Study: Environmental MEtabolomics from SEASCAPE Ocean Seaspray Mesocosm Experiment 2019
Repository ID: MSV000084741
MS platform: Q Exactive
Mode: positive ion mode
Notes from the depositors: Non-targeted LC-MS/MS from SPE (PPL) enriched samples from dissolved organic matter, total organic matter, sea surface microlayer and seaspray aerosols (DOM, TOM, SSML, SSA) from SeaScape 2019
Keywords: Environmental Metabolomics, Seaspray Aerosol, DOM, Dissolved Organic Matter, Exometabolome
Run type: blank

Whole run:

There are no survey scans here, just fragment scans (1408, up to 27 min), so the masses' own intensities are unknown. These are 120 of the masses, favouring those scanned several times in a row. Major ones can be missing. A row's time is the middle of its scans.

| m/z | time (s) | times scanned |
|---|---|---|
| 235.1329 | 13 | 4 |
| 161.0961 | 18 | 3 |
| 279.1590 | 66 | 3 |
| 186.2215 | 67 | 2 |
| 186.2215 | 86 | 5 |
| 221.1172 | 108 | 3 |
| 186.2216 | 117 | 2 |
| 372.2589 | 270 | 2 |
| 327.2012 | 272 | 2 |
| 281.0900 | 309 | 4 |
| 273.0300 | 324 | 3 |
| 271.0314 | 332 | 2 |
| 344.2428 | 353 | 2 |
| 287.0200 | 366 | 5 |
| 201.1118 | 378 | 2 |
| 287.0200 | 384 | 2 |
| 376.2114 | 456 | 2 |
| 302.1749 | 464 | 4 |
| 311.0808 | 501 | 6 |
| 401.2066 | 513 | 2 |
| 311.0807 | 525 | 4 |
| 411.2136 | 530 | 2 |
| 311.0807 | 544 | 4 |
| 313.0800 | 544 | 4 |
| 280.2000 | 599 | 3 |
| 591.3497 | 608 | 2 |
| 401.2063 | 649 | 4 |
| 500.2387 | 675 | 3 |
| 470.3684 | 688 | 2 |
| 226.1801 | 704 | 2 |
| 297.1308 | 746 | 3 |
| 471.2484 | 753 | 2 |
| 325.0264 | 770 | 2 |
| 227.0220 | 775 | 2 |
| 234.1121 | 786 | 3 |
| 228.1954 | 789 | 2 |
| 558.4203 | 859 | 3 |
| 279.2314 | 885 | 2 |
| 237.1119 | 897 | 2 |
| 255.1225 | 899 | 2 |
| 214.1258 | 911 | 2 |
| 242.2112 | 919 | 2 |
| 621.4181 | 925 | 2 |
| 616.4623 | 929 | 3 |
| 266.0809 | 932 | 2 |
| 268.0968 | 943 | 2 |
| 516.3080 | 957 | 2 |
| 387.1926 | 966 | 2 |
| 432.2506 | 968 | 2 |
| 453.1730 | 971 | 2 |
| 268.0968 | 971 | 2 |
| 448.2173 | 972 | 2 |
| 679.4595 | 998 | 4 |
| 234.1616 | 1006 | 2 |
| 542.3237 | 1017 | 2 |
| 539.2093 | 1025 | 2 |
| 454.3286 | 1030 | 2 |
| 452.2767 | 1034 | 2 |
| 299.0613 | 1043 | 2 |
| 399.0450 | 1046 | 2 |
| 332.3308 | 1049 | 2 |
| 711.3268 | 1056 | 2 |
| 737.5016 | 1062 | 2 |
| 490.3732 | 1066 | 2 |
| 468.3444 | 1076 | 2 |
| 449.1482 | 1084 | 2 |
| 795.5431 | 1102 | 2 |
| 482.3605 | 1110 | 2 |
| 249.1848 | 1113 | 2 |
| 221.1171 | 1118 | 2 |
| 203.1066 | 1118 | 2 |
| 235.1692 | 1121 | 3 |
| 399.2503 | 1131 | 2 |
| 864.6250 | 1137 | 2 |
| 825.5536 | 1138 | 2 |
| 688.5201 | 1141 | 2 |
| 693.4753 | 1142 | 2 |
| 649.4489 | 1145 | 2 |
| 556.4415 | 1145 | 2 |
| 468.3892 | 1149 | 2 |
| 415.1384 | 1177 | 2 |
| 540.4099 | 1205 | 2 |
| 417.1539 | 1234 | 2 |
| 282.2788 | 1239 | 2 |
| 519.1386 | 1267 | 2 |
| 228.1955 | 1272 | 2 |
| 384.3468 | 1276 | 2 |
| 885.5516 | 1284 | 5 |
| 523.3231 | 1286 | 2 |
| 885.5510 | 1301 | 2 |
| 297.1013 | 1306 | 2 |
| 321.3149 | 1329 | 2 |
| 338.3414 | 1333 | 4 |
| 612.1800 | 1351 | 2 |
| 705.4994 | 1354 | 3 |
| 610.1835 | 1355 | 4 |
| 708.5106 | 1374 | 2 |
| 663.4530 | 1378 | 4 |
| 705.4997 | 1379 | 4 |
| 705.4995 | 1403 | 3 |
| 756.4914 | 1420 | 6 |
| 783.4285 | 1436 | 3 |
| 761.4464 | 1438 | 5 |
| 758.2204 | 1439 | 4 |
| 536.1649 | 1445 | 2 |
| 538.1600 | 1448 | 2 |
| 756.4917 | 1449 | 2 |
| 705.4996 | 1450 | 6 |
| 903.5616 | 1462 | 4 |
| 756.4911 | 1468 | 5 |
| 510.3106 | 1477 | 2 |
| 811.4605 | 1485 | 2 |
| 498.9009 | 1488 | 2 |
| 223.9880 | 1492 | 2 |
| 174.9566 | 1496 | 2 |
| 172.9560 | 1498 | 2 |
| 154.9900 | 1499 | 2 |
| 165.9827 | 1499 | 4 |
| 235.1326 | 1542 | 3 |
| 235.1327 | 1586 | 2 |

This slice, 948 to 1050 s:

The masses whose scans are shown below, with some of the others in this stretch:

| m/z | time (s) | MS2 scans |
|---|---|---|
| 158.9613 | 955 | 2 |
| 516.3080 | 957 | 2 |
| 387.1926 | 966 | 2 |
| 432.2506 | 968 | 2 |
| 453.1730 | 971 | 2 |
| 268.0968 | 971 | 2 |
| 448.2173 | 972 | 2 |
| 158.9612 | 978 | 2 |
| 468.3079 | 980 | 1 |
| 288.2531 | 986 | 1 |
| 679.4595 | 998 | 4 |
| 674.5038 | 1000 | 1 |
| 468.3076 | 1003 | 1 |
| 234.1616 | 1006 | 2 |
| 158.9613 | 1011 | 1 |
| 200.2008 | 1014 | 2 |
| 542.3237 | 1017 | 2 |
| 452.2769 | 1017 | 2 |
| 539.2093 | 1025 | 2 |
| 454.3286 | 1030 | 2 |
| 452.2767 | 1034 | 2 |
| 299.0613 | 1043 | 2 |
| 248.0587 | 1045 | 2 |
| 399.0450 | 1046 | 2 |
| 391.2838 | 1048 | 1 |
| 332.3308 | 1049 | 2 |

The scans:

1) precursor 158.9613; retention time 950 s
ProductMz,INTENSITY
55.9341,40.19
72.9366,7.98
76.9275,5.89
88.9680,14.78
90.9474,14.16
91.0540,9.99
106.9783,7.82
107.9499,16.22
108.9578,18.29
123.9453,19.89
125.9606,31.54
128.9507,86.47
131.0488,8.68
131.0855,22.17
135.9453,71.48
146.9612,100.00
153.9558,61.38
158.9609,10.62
Likely salt cluster ion. (p = 0.80)

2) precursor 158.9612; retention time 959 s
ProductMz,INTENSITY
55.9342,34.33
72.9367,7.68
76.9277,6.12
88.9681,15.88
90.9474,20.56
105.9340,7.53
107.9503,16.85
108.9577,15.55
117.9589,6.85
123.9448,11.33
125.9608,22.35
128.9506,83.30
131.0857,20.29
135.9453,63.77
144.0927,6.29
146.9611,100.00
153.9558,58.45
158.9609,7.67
Likely inorganic or metal-containing ion. (p = 0.80)

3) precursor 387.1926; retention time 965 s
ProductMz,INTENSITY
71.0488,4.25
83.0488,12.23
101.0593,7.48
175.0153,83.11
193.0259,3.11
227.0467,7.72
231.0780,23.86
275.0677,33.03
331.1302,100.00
Losses from the precursor: C4H8 to 331.1302. Tentative formulas, best first: C19H32O6P+, score 0.60; C24H28NaO3+, score 0.12. Assuming C19H32O6P+: fragments: 331.1302 C15H24O6P+, 275.0677 C11H16O6P+, 231.0780 C10H16O4P+, 227.0467 C10H12O4P+, 175.0153 C6H8O4P+, 101.0593 C5H9O2+, 83.0488 C5H7O+, 71.0488 C4H7O+.

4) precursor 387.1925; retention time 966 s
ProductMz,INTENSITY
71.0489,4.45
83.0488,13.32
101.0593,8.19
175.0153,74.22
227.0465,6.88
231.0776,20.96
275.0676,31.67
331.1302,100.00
Losses from the precursor: C4H8 to 331.1302. Tentative formulas, best first: C19H32O6P+, score 0.55; C24H28NaO3+, score 0.11. The first would be C19H31O6P as [M+H]+. Assuming C19H32O6P+: fragment formulas: 331.1302 C15H24O6P+, 275.0676 C11H16O6P+, 231.0776 C10H16O4P+, 227.0465 C10H12O4P+, 175.0153 C6H8O4P+, 101.0593 C5H9O2+, 83.0488 C5H7O+, 71.0489 C4H7O+.

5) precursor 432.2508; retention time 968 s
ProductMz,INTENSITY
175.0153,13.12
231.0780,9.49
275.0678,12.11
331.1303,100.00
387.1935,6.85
Tentative composition C21H39NO6P+. This ion alone may not settle the call. (p = 0.66).
Annotated peaks: 387.1935 C19H32O6P+ (loss of C2H7N); 331.1303 C15H24O6P+; 275.0678 C11H16O6P+; 231.0780 C10H16O4P+; 175.0153 C6H8O4P+

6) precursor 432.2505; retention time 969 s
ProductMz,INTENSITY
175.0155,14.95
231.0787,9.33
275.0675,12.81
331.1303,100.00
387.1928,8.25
Tentative composition C21H39NO6P+. This ion alone may not settle the call. (p = 0.67).
Annotated peaks: 387.1928 C19H32O6P+ (loss of C2H7N); 331.1303 C15H24O6P+; 275.0675 C11H16O6P+; 231.0787 C10H16O4P+; 175.0155 C6H8O4P+

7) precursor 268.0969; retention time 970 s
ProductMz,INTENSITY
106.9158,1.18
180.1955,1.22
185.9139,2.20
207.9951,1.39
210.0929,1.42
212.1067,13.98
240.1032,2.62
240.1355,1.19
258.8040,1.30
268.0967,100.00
Tentative composition C16H14NO3+. (p = 0.88).
Annotated peaks: 268.0967 C16H14NO3+ (precursor); 212.1067 C14H14NO+ (loss of C2O2)

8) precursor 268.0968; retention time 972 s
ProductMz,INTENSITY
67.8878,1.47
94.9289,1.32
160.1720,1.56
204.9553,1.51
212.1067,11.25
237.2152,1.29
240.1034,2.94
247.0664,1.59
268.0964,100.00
The ion is C16H14NO3+.

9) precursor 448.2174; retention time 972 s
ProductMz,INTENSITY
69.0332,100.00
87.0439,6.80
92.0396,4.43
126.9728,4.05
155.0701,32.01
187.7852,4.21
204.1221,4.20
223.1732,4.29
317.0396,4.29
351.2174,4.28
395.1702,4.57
Ion C20H34NO10+, likely [M+NH4]+ of C20H30O10; structure open. (p = 0.71). Class: Carboxylic acids and derivatives.
Annotated peaks: 395.1702 C20H27O8+ (loss of 2 H2O + NH3); 204.1221 C9H18NO4+; 155.0701 C8H11O3+; 87.0439 C4H7O2+; 69.0332 C4H5O+

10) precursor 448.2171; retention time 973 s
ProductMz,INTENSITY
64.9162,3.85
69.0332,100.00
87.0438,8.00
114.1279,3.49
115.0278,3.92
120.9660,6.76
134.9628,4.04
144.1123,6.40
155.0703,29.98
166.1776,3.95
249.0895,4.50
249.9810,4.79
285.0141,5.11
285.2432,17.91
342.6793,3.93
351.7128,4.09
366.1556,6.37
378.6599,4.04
Tentative composition C20H34NO10+. (p = 0.73). Class: Carboxylic acids and derivatives.
Annotated peaks: 366.1556 C18H24NO7+; 155.0703 C8H11O3+; 87.0438 C4H7O2+; 69.0332 C4H5O+

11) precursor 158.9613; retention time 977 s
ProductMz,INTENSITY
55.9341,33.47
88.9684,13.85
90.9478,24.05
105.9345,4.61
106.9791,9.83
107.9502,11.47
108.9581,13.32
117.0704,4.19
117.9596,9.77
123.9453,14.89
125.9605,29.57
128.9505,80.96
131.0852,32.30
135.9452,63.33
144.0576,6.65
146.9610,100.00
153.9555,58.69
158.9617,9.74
Likely salt cluster ion. (p = 0.80)

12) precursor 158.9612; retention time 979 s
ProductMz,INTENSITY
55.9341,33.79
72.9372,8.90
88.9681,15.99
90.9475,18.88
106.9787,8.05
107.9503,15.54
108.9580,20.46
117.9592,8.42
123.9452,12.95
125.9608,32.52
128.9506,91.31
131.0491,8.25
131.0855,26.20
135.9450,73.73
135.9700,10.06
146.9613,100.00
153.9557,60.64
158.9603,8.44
Likely inorganic or metal-containing ion. (p = 0.80)

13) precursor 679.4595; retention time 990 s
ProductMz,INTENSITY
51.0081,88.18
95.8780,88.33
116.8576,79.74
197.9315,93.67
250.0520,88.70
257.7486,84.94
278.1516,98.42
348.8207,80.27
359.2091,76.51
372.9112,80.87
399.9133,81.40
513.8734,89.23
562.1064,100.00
Tentative composition C33H68NaO12+. This ion alone may not settle the call.

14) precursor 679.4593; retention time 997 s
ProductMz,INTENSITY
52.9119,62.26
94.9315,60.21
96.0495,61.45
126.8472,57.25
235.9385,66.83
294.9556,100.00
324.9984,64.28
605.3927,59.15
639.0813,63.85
The ion is C33H68NaO12+. This ion alone may not settle the call.

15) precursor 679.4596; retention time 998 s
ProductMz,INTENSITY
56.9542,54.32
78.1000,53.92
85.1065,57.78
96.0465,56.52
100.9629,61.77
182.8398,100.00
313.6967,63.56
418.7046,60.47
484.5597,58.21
The ion is C33H68NaO12+. This ion alone may not settle the call.

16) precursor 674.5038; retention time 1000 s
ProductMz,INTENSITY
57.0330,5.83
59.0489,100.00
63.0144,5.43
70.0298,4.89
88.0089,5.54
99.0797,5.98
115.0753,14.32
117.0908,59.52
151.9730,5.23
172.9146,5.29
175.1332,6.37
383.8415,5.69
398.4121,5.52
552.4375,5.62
C33H68O12, seen as [M+NH4]+; assigned to PPG (11), CC(O)COC(C)COC(C)COC(C)COC(C)COC(C)COC(C)COC(C)COC(C)COC(C)COC(C)CO. (p = 0.92). Class: Organooxygen compounds.
Annotated peaks: 175.1332 C9H19O3+; 117.0908 C6H13O2+; 115.0753 C6H11O2+; 99.0797 C6H11O+; 59.0489 C3H7O+; 57.0330 C3H5O+
Chance of each structure for C33H68O12 [M+NH4]+: PPG (11), CC(O)COC(C)COC(C)COC(C)COC(C)COC(C)COC(C)COC(C)COC(C)COC(C)COC(C)CO 92%; none of these 8%

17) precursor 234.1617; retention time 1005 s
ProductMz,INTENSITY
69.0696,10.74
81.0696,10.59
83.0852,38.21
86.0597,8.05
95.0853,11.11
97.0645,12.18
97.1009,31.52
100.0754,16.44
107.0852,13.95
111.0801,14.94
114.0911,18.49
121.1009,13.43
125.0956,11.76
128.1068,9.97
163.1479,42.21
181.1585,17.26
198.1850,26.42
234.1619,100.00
Tentative composition C12H25ClNO+. (p = 0.79).
Annotated peaks: 234.1619 C12H25ClNO+ (precursor); 198.1850 C12H24NO+ (loss of HCl); 128.1068 C7H14NO+; 125.0956 C8H13O+; 121.1009 C9H13+; 114.0911 C6H12NO+; 111.0801 C7H11O+; 107.0852 C8H11+; 100.0754 C5H10NO+; 97.1009 C7H13+; 97.0645 C6H9O+; 95.0853 C7H11+; 86.0597 C4H8NO+; 83.0852 C6H11+; 81.0696 C6H9+; 69.0696 C5H9+

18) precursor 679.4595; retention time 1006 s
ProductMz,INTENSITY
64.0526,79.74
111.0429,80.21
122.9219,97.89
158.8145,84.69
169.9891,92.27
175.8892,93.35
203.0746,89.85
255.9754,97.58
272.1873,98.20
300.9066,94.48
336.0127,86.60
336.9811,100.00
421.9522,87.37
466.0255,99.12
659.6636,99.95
Comes out with scan 16, and together they fit one molecule, C33H68O12, as [M+NH4]+ there and [M+Na]+ here. So this ion is probably C33H68NaO12+.

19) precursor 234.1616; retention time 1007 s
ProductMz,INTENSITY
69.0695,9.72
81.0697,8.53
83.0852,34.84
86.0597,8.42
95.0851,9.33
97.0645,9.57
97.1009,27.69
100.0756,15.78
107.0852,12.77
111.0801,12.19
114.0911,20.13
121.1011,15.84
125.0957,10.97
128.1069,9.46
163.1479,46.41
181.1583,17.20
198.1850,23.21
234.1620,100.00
Tentative composition C12H25ClNO+. (p = 0.79).
Annotated peaks: 234.1620 C12H25ClNO+ (precursor); 198.1850 C12H24NO+ (loss of HCl); 128.1069 C7H14NO+; 125.0957 C8H13O+; 121.1011 C9H13+; 114.0911 C6H12NO+; 111.0801 C7H11O+; 107.0852 C8H11+; 100.0756 C5H10NO+; 97.1009 C7H13+; 97.0645 C6H9O+; 95.0851 C7H11+; 86.0597 C4H8NO+; 83.0852 C6H11+; 81.0697 C6H9+; 69.0695 C5H9+

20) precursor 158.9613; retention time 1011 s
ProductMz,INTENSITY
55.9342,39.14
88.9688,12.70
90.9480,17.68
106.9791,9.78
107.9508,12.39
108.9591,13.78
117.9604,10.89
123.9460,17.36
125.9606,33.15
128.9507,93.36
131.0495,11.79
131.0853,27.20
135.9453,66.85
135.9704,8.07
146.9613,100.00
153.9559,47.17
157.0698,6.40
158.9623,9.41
Likely salt cluster ion. (p = 0.80)

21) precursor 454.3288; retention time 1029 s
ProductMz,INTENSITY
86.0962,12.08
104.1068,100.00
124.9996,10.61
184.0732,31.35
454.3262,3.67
Probably LPC O-14:0, C22H48NO6P, as [M+H]+. (p = 0.81).
Annotated peaks: 454.3262 C22H49NO6P+ (precursor); 184.0732 C5H15NO4P+; 124.9996 C2H6O4P+; 104.1068 C5H14NO+; 86.0962 C5H12N+

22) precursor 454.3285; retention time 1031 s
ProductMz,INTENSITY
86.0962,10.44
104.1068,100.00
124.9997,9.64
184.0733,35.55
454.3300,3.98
Probably LPC O-14:0, C22H48NO6P, as [M+H]+. (p = 0.81).
Annotated peaks: 454.3300 C22H49NO6P+ (precursor); 184.0733 C5H15NO4P+; 124.9997 C2H6O4P+; 104.1068 C5H14NO+; 86.0962 C5H12N+

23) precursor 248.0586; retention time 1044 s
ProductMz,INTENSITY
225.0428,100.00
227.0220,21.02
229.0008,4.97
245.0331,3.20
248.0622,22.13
Likely siloxane background ion. (p = 0.95)

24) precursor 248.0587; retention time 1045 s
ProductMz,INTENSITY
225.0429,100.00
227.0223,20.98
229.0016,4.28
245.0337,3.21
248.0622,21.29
Likely siloxane background ion. (p = 0.95)

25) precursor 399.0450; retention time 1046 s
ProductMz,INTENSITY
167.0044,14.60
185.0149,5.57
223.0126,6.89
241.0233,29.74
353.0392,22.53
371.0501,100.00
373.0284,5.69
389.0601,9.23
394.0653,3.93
Losses from the precursor: CO to 371.0501, CH2O2 to 353.0392. Tentative formulas, best first: C14H17NaO10P+, score 0.63; C10H15N4O11S+, score 0.27. The first would be C14H17O10P as [M+Na]+. Assuming C14H17NaO10P+: assigned product ions: 373.0284 C12H15NaO10P+, 371.0501 C13H17NaO9P+, 353.0392 C13H15NaO8P+, 241.0233 C8H11NaO5P+, 223.0126 C8H9NaO4P+.

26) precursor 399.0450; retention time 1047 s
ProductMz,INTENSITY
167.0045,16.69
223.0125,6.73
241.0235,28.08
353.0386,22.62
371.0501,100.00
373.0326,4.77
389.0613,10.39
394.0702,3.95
Losses from the precursor: CO to 371.0501, CH2O2 to 353.0386. Tentative formulas, best first: C14H17NaO10P+, score 0.66; C10H15N4O11S+, score 0.25. The first would be C14H17O10P as [M+Na]+. Assuming C14H17NaO10P+: fragment formulas: 371.0501 C13H17NaO9P+, 353.0386 C13H15NaO8P+, 241.0235 C8H11NaO5P+, 223.0125 C8H9NaO4P+.

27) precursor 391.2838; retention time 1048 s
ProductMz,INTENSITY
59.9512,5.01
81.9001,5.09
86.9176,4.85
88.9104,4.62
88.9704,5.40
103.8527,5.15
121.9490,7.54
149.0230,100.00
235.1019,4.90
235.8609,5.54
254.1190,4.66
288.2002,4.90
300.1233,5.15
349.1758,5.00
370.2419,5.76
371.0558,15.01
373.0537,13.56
Ion C24H39O4+, likely [M+H]+ of C24H38O4; structure open. (p = 0.81). Class: Benzene and substituted derivatives.
Annotated peaks: 149.0230 C8H5O3+
Chance of each structure for C24H38O4 [M+H]+: Dioctyl Phthalate, CCCCCCCCOC(=O)c1ccccc1C(=O)OCCCCCCCC 5%; Diisooctyl phthalate, CC(C)CCCCCOC(=O)c1ccccc1C(=O)OCCCCCC(C)C 5%; Di-n-2-propylpentylphthalate, CCCC(CCC)COC(=O)c1ccccc1C(=O)OCC(CCC)CCC 4%; none of these 86%

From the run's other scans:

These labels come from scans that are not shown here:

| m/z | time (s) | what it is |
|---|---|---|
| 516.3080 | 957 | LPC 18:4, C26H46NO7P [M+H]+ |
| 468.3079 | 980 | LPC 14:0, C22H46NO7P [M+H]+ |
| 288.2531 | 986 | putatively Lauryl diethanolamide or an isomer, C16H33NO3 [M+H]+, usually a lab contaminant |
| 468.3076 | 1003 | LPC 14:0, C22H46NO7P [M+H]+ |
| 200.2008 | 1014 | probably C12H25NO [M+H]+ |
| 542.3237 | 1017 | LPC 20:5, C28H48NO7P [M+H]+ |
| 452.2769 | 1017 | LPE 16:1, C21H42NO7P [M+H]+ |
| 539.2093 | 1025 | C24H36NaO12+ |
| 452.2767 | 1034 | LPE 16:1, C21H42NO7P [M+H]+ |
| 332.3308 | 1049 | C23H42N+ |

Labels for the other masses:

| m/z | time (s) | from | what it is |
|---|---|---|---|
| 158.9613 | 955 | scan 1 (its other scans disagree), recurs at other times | probably a salt cluster ion (perhaps background, or a peak's tail) |
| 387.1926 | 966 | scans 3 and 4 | no label |
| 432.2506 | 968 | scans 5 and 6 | tentatively C21H39NO6P+ |
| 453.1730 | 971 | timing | probably [M+Na]+ of the molecule that gives 448.2173 (C20H30O10) |
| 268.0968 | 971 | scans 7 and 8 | tentatively C16H14NO3+ |
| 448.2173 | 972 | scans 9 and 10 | probably C20H30O10 [M+NH4]+ |
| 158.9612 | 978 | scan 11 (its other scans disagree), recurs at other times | probably a salt cluster ion (perhaps background, or a peak's tail) |
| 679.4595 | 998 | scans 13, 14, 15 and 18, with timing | probably [M+Na]+ of the molecule that gives 674.5038 (PPG (11)), usually a lab contaminant |
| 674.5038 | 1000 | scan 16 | PPG (11), C33H68O12 [M+NH4]+, usually a lab contaminant |
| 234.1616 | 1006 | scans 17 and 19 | tentatively C12H25ClNO+ |
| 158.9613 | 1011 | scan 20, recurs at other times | probably a salt cluster ion (perhaps background, or a peak's tail) |
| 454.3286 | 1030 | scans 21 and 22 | likely LPC O-14:0, C22H48NO6P [M+H]+ |
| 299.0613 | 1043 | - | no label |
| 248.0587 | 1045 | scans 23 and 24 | probably a siloxane background ion |
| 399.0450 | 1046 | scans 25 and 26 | no label |
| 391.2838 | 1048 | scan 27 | probably C24H38O4 [M+H]+ |

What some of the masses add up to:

- At 972 s, 2 masses probably come from one molecule, C20H30O10: 448.2173 [M+NH4]+ and 453.1730 [M+Na]+.
- At 1000 s, 2 masses probably come from one molecule, PPG (11) (C33H68O12), usually a lab contaminant: 674.5038 [M+NH4]+ and 679.4595 [M+Na]+.